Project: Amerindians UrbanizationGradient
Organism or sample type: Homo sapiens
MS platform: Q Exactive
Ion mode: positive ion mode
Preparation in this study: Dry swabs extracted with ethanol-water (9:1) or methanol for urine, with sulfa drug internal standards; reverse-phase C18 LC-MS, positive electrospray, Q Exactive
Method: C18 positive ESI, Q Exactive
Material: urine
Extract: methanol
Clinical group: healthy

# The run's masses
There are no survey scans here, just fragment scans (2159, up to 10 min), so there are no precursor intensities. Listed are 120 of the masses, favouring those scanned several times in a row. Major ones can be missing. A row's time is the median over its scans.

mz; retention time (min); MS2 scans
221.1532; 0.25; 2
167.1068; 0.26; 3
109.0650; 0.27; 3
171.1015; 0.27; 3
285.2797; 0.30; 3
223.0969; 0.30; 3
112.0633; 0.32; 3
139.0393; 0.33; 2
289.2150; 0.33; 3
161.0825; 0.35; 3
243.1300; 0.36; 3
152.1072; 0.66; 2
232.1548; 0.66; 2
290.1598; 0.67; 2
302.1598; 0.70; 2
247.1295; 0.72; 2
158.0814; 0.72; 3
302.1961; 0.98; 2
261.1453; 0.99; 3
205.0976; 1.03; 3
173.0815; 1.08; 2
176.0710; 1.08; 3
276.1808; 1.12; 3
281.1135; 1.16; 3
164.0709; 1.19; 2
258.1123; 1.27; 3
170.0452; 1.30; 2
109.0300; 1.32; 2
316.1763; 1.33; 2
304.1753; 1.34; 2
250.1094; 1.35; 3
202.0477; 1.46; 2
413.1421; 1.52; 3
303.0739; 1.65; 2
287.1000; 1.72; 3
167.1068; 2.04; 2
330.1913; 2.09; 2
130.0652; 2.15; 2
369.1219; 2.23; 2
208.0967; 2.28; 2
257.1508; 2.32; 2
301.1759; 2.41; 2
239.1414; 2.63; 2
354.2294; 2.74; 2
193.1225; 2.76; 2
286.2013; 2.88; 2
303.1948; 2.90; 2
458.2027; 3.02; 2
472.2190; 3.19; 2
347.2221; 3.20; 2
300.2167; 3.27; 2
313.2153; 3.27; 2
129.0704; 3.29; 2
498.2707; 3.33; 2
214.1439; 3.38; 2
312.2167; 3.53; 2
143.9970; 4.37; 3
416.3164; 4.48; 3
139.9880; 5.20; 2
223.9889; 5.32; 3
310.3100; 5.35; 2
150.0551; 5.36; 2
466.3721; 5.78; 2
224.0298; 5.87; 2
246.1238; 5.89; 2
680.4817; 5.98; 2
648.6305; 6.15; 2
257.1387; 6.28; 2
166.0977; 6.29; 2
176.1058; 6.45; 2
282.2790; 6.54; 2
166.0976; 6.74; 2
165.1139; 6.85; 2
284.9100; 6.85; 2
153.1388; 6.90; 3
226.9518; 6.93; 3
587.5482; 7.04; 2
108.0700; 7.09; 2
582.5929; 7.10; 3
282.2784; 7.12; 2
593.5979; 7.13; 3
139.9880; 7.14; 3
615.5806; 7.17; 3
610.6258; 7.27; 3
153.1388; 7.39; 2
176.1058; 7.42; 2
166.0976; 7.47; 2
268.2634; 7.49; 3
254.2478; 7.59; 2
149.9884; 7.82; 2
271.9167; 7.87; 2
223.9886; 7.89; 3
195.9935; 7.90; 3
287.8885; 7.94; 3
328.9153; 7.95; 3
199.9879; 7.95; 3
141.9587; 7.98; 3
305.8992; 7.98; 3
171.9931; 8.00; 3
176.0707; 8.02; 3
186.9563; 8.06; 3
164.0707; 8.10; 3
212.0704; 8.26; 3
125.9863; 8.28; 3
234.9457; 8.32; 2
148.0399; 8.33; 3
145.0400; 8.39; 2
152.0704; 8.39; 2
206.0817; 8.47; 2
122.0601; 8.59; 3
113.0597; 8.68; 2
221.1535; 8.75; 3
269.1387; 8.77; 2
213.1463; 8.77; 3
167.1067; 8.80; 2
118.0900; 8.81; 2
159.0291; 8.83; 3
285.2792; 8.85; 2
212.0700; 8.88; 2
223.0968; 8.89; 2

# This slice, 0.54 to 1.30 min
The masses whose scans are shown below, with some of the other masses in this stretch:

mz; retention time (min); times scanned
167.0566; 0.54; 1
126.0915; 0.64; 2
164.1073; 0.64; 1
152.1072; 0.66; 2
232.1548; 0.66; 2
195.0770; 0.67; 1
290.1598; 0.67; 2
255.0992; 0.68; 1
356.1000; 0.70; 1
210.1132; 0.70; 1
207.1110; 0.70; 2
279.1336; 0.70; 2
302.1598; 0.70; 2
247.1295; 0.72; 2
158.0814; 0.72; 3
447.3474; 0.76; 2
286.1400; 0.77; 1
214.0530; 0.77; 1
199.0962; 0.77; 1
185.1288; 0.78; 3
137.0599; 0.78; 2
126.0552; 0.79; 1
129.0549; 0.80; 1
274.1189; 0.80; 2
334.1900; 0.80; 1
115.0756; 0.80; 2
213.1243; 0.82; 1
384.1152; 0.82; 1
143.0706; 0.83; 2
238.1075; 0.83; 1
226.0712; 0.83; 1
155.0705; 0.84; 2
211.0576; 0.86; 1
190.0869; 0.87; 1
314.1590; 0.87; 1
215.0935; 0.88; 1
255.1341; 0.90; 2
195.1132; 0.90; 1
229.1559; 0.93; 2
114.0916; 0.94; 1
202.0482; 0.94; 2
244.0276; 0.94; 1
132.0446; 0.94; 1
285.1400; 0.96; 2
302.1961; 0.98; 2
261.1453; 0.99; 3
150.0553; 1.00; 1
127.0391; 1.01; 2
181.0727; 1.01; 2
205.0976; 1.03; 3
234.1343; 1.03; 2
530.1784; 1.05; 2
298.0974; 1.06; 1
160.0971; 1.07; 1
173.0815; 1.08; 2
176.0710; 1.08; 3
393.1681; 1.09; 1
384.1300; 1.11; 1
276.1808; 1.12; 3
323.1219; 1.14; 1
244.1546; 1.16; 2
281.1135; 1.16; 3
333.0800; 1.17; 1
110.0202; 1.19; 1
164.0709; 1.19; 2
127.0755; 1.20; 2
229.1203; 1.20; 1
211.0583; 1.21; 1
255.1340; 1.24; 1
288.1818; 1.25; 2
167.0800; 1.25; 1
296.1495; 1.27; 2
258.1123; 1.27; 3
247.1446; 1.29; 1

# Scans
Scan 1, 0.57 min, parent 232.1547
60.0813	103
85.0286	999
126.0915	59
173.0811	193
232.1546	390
C11H22NO4, seen as [M]+: CAR 4:0. Belongs to acylcarnitine.
Peak assignments: m/z 60.0813 C3H10N+; m/z 85.0286 C4H5O2+; m/z 173.0811 C8H13O4+ (C3H9N lost); m/z 232.1546 C11H22NO4+ (precursor)

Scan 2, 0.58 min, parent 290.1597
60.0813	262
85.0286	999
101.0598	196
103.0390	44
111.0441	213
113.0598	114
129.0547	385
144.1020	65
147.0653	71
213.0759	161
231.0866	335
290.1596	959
Lipid CAR 6:1;O2 (C13H23NO6, [M+H]+), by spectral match.
Peak assignments: m/z 60.0813 C3H10N+; m/z 85.0286 C4H5O2+; m/z 101.0598 C5H9O2+; m/z 103.0390 C4H7O3+; m/z 111.0441 C6H7O2+; m/z 129.0547 C6H9O3+; m/z 144.1020 C7H14NO2+; m/z 213.0759 C10H13O5+; m/z 231.0866 C10H15O6+ (C3H9N lost); m/z 290.1596 C13H24NO6+ (precursor)

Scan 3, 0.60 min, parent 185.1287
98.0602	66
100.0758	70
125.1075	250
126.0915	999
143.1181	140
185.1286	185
Ion formula C9H17N2O2+; adduct and structure open. Class: Pyrrolidines.
Peak assignments: m/z 98.0602 C5H8NO+ (C4H9NO lost); m/z 100.0758 C5H10NO+ (C4H7NO lost); m/z 125.1075 C7H13N2+ (C2H4O2 lost); m/z 126.0915 C7H12NO+ (C2H5NO lost); m/z 143.1181 C7H15N2O+ (C2H2O lost); m/z 185.1286 C9H17N2O2+ (precursor)

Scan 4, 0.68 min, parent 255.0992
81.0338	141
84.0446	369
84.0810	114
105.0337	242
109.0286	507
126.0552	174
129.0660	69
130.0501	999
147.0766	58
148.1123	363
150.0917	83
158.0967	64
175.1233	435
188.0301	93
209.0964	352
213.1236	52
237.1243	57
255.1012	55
Ion formula C11H15N2O5+; adduct and structure open. Class: Carboxylic acids and derivatives.
Peak assignments: m/z 81.0338 C5H5O+; m/z 84.0446 C4H6NO+; m/z 84.0810 C5H10N+; m/z 105.0337 C7H5O+; m/z 109.0286 C6H5O2+; m/z 126.0552 C6H8NO2+; m/z 129.0660 C5H9N2O2+; m/z 130.0501 C5H8NO3+; m/z 147.0766 C5H11N2O3+; m/z 148.1123 C10H14N+; m/z 150.0917 C9H12NO+

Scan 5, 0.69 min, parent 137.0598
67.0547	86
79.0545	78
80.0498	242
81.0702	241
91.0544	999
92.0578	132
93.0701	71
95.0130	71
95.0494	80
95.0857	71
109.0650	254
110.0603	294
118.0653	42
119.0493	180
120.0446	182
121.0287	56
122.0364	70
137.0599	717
C8H9O2+; most likely C8H8O2 as [M+H]+. No structure assigned.
Structure candidates for C8H8O2 [M+H]+, most likely first: 4-ethylcyclohexa-3,5-diene-1,2-dione, CCC1=CC(=O)C(=O)C=C1 0.05; 3-ethylcyclohexa-3,5-diene-1,2-dione, CCC1=CC=CC(=O)C1=O 0.05; 2,6-Dimethylbenzoquinone, CC1=CC(=O)C=C(C)C1=O 0.04; not listed 0.86
Peak assignments: m/z 67.0547 C5H7+ (C3H2O2 lost); m/z 79.0545 C6H7+ (C2H2O2 lost); m/z 81.0702 C6H9+ (C2O2 lost); m/z 91.0544 C7H7+ (CH2O2 lost); m/z 93.0701 C7H9+ (CO2 lost); m/z 95.0130 C5H3O2+ (C3H6 lost); m/z 95.0494 C6H7O+ (C2H2O lost); m/z 109.0650 C7H9O+ (CO lost); m/z 119.0493 C8H7O+ (H2O lost); m/z 121.0287 C7H5O2+ (CH4 lost); m/z 137.0599 C8H9O2+ (precursor)

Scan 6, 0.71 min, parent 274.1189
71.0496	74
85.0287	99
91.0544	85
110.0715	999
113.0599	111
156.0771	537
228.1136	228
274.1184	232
[M+H]+ of C14H15N3O3; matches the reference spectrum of O=C(Cc1ccccc1)NC(Cc1cnc[nH]1)C(=O)O.
Peak assignments: m/z 91.0544 C7H7+ benzyl/tropylium; m/z 110.0715 C5H8N3+ histidine immonium; m/z 156.0771 C6H10N3O2+ (piece *NC(Cc1cnc[nH]1)C(=O)O); m/z 228.1136 C13H14N3O+ (CH2O2 lost); m/z 274.1184 C14H16N3O3+ (precursor)

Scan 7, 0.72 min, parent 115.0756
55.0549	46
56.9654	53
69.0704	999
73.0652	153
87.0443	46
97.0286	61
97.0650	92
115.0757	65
C6H11O2+; most likely C6H10O2 as [M+H]+. No structure assigned. Class: Lactones.
Peak assignments: m/z 55.0549 C4H7+ (C2H4O2 lost); m/z 69.0704 C5H9+ (CH2O2 lost); m/z 73.0652 C4H9O+ (C2H2O lost); m/z 87.0443 C4H7O2+ (C2H4 lost); m/z 97.0650 C6H9O+ (H2O lost); m/z 115.0757 C6H11O2+ (precursor)

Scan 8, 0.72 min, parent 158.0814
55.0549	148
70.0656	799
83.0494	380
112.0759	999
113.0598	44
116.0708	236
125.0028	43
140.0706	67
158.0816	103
C7H12NO3+; most likely C7H11NO3 as [M+H]+. No structure assigned. A better scan would help confirm this.
Peak assignments: m/z 55.0549 C4H7+; m/z 70.0656 C4H8N+ (C3H4O3 lost); m/z 83.0494 C5H7O+ (C2H5NO2 lost); m/z 112.0759 C6H10NO+ (CH2O2 lost); m/z 113.0598 C6H9O2+ (CH3NO lost); m/z 116.0708 C5H10NO2+ (C2H2O lost); m/z 140.0706 C7H10NO2+ (H2O lost); m/z 158.0816 C7H12NO3+ (precursor)

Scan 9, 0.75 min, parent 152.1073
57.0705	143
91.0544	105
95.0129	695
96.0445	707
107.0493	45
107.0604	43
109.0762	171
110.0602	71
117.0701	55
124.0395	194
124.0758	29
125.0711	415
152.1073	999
C9H14NO+; most likely C9H13NO as [M+H]+. No structure assigned.

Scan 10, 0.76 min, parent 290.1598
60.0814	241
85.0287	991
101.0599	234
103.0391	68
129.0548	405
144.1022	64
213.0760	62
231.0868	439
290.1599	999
A weak lead: CAR 6:1;O2, C13H23NO6, [M+H]+.
Peak assignments: m/z 60.0814 C3H10N+; m/z 85.0287 C4H5O2+; m/z 101.0599 C5H9O2+; m/z 103.0391 C4H7O3+; m/z 129.0548 C6H9O3+; m/z 144.1022 C7H14NO2+; m/z 213.0760 C10H13O5+; m/z 231.0868 C10H15O6+ (C3H9N lost); m/z 290.1599 C13H24NO6+ (precursor)

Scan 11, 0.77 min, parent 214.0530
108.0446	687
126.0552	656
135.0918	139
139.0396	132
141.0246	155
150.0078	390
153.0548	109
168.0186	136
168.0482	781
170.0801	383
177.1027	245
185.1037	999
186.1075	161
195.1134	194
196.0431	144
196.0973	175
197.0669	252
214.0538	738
Tentative composition C9H12NO3S+. A better scan would help confirm this.

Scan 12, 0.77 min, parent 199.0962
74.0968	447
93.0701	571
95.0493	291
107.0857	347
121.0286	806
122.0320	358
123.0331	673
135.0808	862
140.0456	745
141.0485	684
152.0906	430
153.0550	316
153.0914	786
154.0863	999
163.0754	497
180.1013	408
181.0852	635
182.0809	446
Ion formula C10H15O4+; adduct and structure open. A better scan would help confirm this.

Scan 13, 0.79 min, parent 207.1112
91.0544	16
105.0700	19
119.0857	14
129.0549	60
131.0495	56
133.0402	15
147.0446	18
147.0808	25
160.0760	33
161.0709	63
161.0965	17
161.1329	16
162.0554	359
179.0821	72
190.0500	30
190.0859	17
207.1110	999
Tentative composition C9H16N2NaO2+. Another ion of the same compound would help confirm this.

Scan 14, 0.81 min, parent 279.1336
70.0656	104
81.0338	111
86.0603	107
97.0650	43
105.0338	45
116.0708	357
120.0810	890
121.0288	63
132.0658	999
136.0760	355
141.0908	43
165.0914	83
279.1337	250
Tentatively tyrosyl-proline, NC(Cc1ccc(O)cc1)C(=O)N1CCCC1C(=O)O or a related isomer (C14H18N2O4, [M+H]+). Class: Carboxylic acids and derivatives.
Structure candidates for C14H18N2O4 [M+H]+, most likely first: tyrosyl-proline, NC(Cc1ccc(O)cc1)C(=O)N1CCCC1C(=O)O 0.31; NC(Cc1ccccc1)C(=O)N1CC(O)CC1C(=O)O 0.12; not listed 0.57
Peak assignments: m/z 70.0656 C4H8N+; m/z 81.0338 C5H5O+; m/z 86.0603 C4H8NO+; m/z 97.0650 C6H9O+; m/z 105.0338 C7H5O+; m/z 116.0708 C5H10NO2+; m/z 120.0810 C8H10N+; m/z 121.0288 C7H5O2+; m/z 132.0658 C5H10NO3+; m/z 136.0760 C8H10NO+; m/z 141.0908 C8H13O2+; m/z 165.0914 C10H13O2+; m/z 279.1337 C14H19N2O4+ (precursor)

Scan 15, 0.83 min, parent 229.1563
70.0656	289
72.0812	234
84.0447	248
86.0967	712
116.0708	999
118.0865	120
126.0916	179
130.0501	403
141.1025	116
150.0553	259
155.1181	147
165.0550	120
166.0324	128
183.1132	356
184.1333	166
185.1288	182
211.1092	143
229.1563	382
C11H21N2O3+; most likely C11H20N2O3 as [M+H]+. No structure assigned. A better scan would help confirm this.
Structure candidates for C11H20N2O3 [M+H]+, most likely first: Leucylproline, CC(C)CC(N)C(=O)N1CCCC1C(=O)O 0.07; H-Ile-Pro-OH, CCC(C)C(N)C(=O)N1CCCC1C(=O)O 0.03; not listed 0.90
Peak assignments: m/z 70.0656 C4H8N+; m/z 72.0812 C4H10N+; m/z 84.0447 C4H6NO+; m/z 86.0967 C5H12N+; m/z 116.0708 C5H10NO2+; m/z 118.0865 C5H12NO2+; m/z 126.0916 C7H12NO+; m/z 130.0501 C5H8NO3+ (C6H13N lost); m/z 141.1025 C7H13N2O+ (C4H8O2 lost); m/z 155.1181 C8H15N2O+ (C3H6O2 lost); m/z 183.1132 C9H15N2O2+ (C2H6O lost); m/z 184.1333 C10H18NO2+ (CH3NO lost); m/z 185.1288 C9H17N2O2+ (C2H4O lost); m/z 229.1563 C11H21N2O3+ (precursor)

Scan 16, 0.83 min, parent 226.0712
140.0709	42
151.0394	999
Ion formula C10H12NO5+; adduct and structure open. Class: Carboxylic acids and derivatives.
Peak assignments: m/z 140.0709 C7H10NO2+ (C3H2O3 lost); m/z 151.0394 C8H7O3+ (C2H5NO2 lost)

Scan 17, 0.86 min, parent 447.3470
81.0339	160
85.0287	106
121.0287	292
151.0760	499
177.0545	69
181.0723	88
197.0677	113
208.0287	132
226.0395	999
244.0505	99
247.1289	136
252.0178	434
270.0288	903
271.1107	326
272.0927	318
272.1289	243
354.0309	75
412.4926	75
Tentative composition C28H47O4+. Some main peaks are unassigned, so the spectrum may be mixed.

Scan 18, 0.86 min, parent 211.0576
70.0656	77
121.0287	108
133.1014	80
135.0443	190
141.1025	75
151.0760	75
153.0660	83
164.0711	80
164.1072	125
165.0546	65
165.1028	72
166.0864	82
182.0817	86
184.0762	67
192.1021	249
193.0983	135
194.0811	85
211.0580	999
No confident match or formula.

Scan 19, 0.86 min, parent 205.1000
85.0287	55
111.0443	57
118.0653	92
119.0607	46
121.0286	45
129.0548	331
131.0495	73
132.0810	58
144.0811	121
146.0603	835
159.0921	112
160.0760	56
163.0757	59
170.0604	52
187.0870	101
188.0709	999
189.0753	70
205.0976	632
C11H13N2O2+; most likely C11H12N2O2 as [M+H]+. No structure assigned.
Peak assignments: m/z 85.0287 C4H5O2+; m/z 111.0443 C6H7O2+ (C5H6N2 lost); m/z 118.0653 C8H8N+ (C3H5NO2 lost); m/z 119.0607 C7H7N2+ (C4H6O2 lost); m/z 121.0286 C7H5O2+ (C4H8N2 lost); m/z 131.0495 C9H7O+ (C2H6N2O lost); m/z 132.0810 C9H10N+ (C2H3NO2 lost); m/z 144.0811 C10H10N+ (CH3NO2 lost); m/z 146.0603 C9H8NO+ (C2H5NO lost); m/z 159.0921 C10H11N2+ (CH2O2 lost); m/z 160.0760 C10H10NO+ (CH3NO lost); m/z 163.0757 C10H11O2+ (CH2N2 lost); m/z 170.0604 C11H8NO+ (H2O + NH3 lost); m/z 187.0870 C11H11N2O+ (H2O lost); m/z 188.0709 C11H10NO2+ (NH3 lost); m/z 205.0976 C11H13N2O2+ (precursor)

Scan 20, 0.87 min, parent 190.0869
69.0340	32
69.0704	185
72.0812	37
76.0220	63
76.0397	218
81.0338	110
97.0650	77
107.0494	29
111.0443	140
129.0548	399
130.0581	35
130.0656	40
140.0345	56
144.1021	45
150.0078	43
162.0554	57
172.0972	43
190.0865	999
C11H12NO2+; most likely C11H11NO2 as [M+H]+. No structure assigned.
Peak assignments: m/z 69.0340 C4H5O+; m/z 69.0704 C5H9+; m/z 76.0397 C2H6NO2+; m/z 81.0338 C5H5O+; m/z 97.0650 C6H9O+ (C5H3NO lost); m/z 107.0494 C7H7O+ (C4H5NO lost); m/z 111.0443 C6H7O2+ (C5H5N lost); m/z 130.0656 C9H8N+ (C2H4O2 lost); m/z 162.0554 C9H8NO2+ (C2H4 lost); m/z 190.0865 C11H12NO2+ (precursor)

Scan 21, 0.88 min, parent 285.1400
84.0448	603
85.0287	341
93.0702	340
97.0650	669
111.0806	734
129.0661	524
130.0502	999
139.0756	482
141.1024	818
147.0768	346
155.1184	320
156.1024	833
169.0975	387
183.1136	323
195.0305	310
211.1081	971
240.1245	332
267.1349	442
Low-mass fragments fit 156.1024 C8H14NO2+, 155.1184 C8H15N2O+, 147.0768 C5H11N2O3+, 129.0661 C5H9N2O2+, 93.0702 C7H9+, 85.0287 C4H5O2+, 84.0448 C4H6NO+.

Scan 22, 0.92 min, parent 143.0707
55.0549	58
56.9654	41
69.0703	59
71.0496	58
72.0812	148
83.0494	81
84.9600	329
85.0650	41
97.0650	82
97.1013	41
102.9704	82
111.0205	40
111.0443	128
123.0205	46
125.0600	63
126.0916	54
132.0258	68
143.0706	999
Tentative composition C7H11O3+.

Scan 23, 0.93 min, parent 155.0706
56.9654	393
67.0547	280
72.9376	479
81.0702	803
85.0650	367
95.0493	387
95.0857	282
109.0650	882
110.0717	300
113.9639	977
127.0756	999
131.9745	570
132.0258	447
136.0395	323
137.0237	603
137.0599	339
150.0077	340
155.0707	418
Neutral losses: CO to 127.0756, CH2O2 to 109.0650, C2H4O2 to 95.0493, C2H2O3 to 81.0702. Low-mass fragments fit 95.0857 C7H11+, 85.0650 C5H9O+, 81.0702 C6H9+, 67.0547 C5H7+.

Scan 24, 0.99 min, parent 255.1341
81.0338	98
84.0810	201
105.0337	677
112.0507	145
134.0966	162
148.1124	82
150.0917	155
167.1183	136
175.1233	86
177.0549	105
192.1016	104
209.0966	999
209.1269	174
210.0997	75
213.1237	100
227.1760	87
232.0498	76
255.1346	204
C12H19N2O4+; most likely C12H18N2O4 as [M+H]+. No structure assigned.
Structure candidates for C12H18N2O4 [M+H]+, most likely first: pyrraline, NC(CCCCn1c(C=O)ccc1CO)C(=O)O 0.24; not listed 0.76
Peak assignments: m/z 81.0338 C5H5O+; m/z 84.0810 C5H10N+; m/z 105.0337 C7H5O+; m/z 134.0966 C9H12N+; m/z 148.1124 C10H14N+; m/z 150.0917 C9H12NO+; m/z 167.1183 C9H15N2O+ (C3H4O3 lost); m/z 175.1233 C11H15N2+ (CH4O4 lost); m/z 177.0549 C10H9O3+; m/z 192.1016 C11H14NO2+ (CH5NO2 lost); m/z 213.1237 C10H17N2O3+ (C2H2O lost); m/z 255.1346 C12H19N2O4+ (precursor)

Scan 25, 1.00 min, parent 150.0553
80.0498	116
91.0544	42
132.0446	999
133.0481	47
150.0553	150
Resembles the [M+H]+ spectrum of 4-Aminophenylacetic acid (Nc1ccc(CC(=O)O)cc1, m/z 152.0706); the precursor differs by -H2. Likely C8H7NO2, observed as [M+H]+. The link is tentative.
Peak assignments: m/z 80.0498 C5H6N+ (C3H2O2 lost); m/z 132.0446 C8H6NO+ (H2O lost); m/z 150.0553 C8H8NO2+ (precursor)

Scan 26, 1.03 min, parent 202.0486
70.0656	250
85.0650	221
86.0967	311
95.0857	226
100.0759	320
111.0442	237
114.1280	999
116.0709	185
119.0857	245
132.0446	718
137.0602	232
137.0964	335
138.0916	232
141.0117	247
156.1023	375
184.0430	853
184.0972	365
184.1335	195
Tentative composition C11H8NO3+. A better scan would help confirm this. Some main peaks are unassigned, so the spectrum may be mixed.

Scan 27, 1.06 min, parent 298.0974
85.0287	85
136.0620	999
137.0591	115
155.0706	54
Neutral formula C11H15N5O3S ([M+H]+); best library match 5'-methylthioadenosine, SMILES CSCC1OC(n2cnc3c(N)ncnc32)C(O)C1O. A positional isomer or stereoisomer could give the same spectrum.
Peak assignments: m/z 136.0620 C5H6N5+ protonated adenine

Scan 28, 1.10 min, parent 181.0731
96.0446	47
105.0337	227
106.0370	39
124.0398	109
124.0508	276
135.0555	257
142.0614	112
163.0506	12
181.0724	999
Likely Theophylline, Cn1c(=O)c2[nH]cnc2n(C)c1=O (C7H8N4O2, [M+H]+). Class: Imidazopyrimidines.
Structure candidates for C7H8N4O2 [M+H]+, most likely first: Theophylline, Cn1c(=O)c2[nH]cnc2n(C)c1=O 0.87; Paraxanthine, Cn1c(O)nc2ncn(C)c2c1=O 0.03; 1,9-dimethyl-3H-purine-2,6-dione, Cn1c(=O)[nH]c2c(ncn2C)c1=O 0.03; not listed 0.07
Peak assignments: m/z 96.0446 C5H6NO+ (C2H3N3O lost); m/z 124.0398 C6H6NO2+ (CH3N3 lost); m/z 124.0508 C5H6N3O+ (C2H3NO lost); m/z 142.0614 C5H8N3O2+ (C2HN lost); m/z 181.0724 C7H9N4O2+ (precursor)

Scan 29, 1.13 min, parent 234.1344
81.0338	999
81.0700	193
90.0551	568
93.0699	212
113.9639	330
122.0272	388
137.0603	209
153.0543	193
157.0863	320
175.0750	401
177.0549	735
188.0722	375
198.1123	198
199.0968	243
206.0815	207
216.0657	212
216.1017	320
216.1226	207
Tentative composition C10H20NO5+.
Peak assignments: m/z 81.0338 C5H5O+; m/z 81.0700 C6H9+; m/z 90.0551 C3H8NO2+; m/z 93.0699 C7H9+; m/z 137.0603 C8H9O2+; m/z 153.0543 C8H9O3+; m/z 157.0863 C8H13O3+ (C2H7NO2 lost); m/z 198.1123 C10H16NO3+ (2 H2O lost); m/z 199.0968 C10H15O4+ (H2O + NH3 lost); m/z 216.1226 C10H18NO4+ (H2O lost)

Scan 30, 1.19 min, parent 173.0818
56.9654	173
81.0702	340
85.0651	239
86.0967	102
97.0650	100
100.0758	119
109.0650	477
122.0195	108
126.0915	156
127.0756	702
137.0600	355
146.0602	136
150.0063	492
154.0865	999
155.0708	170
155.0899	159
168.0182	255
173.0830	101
Neutral losses: H2O to 155.0708, 2 H2O to 137.0600, CH2O2 to 127.0756, CH2O2 + H2O to 109.0650. Low-mass fragments fit 155.0708 C8H11O3+, 109.0650 C7H9O+, 85.0651 C5H9O+, 81.0702 C6H9+.

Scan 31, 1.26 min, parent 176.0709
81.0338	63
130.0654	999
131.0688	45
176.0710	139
C10H10NO2+; most likely C10H9NO2 as [M+H]+. No structure assigned.
Structure candidates for C10H9NO2 [M+H]+, most likely first: Indole-3-acetic acid, O=C(O)Cc1c[nH]c2ccccc12 0.27; not listed 0.73
Peak assignments: m/z 81.0338 C5H5O+ (C5H5NO lost); m/z 130.0654 C9H8N+ (CH2O2 lost); m/z 176.0710 C10H10NO2+ (precursor)

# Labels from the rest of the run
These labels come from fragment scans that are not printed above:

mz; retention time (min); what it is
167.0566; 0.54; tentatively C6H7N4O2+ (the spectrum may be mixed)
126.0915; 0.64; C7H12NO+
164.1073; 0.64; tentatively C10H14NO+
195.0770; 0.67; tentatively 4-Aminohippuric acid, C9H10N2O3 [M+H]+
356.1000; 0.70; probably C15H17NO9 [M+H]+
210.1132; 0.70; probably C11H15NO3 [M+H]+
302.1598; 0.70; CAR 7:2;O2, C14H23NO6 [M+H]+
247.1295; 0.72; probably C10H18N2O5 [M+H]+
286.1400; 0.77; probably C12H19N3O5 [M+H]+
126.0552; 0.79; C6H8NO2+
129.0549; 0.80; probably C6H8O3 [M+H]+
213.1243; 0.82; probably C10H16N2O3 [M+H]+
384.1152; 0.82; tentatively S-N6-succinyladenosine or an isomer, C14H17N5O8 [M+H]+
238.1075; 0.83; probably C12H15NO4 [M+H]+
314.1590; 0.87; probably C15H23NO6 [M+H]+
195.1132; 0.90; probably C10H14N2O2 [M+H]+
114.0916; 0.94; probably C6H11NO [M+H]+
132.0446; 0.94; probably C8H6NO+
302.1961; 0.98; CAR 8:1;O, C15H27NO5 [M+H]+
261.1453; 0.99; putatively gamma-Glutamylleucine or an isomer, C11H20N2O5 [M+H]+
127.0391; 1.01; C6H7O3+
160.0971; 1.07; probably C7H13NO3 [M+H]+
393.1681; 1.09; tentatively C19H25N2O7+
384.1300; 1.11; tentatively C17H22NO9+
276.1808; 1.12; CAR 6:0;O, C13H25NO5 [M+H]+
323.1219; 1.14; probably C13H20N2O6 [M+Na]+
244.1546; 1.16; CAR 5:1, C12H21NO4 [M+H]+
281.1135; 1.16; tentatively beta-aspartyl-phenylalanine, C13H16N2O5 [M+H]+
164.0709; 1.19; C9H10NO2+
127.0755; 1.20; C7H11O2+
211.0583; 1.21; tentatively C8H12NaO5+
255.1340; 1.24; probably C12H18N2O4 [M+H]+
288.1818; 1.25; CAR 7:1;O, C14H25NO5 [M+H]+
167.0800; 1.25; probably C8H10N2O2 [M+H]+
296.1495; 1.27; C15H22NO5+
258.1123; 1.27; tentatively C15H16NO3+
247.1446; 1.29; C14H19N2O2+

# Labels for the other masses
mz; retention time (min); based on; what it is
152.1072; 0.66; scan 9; probably C9H13NO [M+H]+
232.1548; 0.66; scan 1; putatively CAR 4:0, C11H22NO4 [M]+
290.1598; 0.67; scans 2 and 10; putatively CAR 6:1;O2, C13H23NO6 [M+H]+
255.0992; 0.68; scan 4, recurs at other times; C11H15N2O5+ (perhaps background, or a peak's tail)
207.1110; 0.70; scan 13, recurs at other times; tentatively C9H16N2NaO2+ (perhaps background, or a peak's tail)
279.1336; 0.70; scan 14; tentatively tyrosyl-proline or an isomer, C14H18N2O4 [M+H]+
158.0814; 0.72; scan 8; probably C7H11NO3 [M+H]+
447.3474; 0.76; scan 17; tentatively C28H47O4+ (the spectrum may be mixed)
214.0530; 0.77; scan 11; tentatively C9H12NO3S+
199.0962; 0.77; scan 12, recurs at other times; probably C10H15O4+ (perhaps background, or a peak's tail)
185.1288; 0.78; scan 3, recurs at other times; C9H17N2O2+ (perhaps background, or a peak's tail)
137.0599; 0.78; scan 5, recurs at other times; probably C8H8O2 [M+H]+ (perhaps background, or a peak's tail)
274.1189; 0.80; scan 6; putatively O=C(Cc1ccccc1)NC(Cc1cnc[nH]1)C(=O)O, C14H15N3O3 [M+H]+
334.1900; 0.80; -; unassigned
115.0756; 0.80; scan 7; probably C6H10O2 [M+H]+
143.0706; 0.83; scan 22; tentatively C7H11O3+
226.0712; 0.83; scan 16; C10H12NO5+
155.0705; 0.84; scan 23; unassigned
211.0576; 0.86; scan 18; unassigned
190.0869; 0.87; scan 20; probably C11H11NO2 [M+H]+
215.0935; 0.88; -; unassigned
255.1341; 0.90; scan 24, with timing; probably [M+NH4]+ of the molecule that gives 238.1075 (C12H15NO4)
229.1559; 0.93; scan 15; probably C11H20N2O3 [M+H]+
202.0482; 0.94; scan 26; tentatively C11H8NO3+ (the spectrum may be mixed)
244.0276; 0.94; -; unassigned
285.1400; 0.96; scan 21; unassigned
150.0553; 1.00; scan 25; probably C8H7NO2 [M+H]+
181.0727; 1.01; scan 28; likely Theophylline, C7H8N4O2 [M+H]+
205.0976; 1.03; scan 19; probably C11H12N2O2 [M+H]+
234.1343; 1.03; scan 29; tentatively C10H20NO5+
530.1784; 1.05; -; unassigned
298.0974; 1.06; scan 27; putatively 5'-methylthioadenosine, C11H15N5O3S [M+H]+
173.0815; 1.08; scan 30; unassigned
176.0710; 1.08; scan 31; probably C10H9NO2 [M+H]+
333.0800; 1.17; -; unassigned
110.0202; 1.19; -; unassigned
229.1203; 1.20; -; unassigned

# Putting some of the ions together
- At 0.83 min, 2 masses probably come from one molecule, C12H15NO4: 238.1075 [M+H]+ and 255.1341 [M+NH4]+.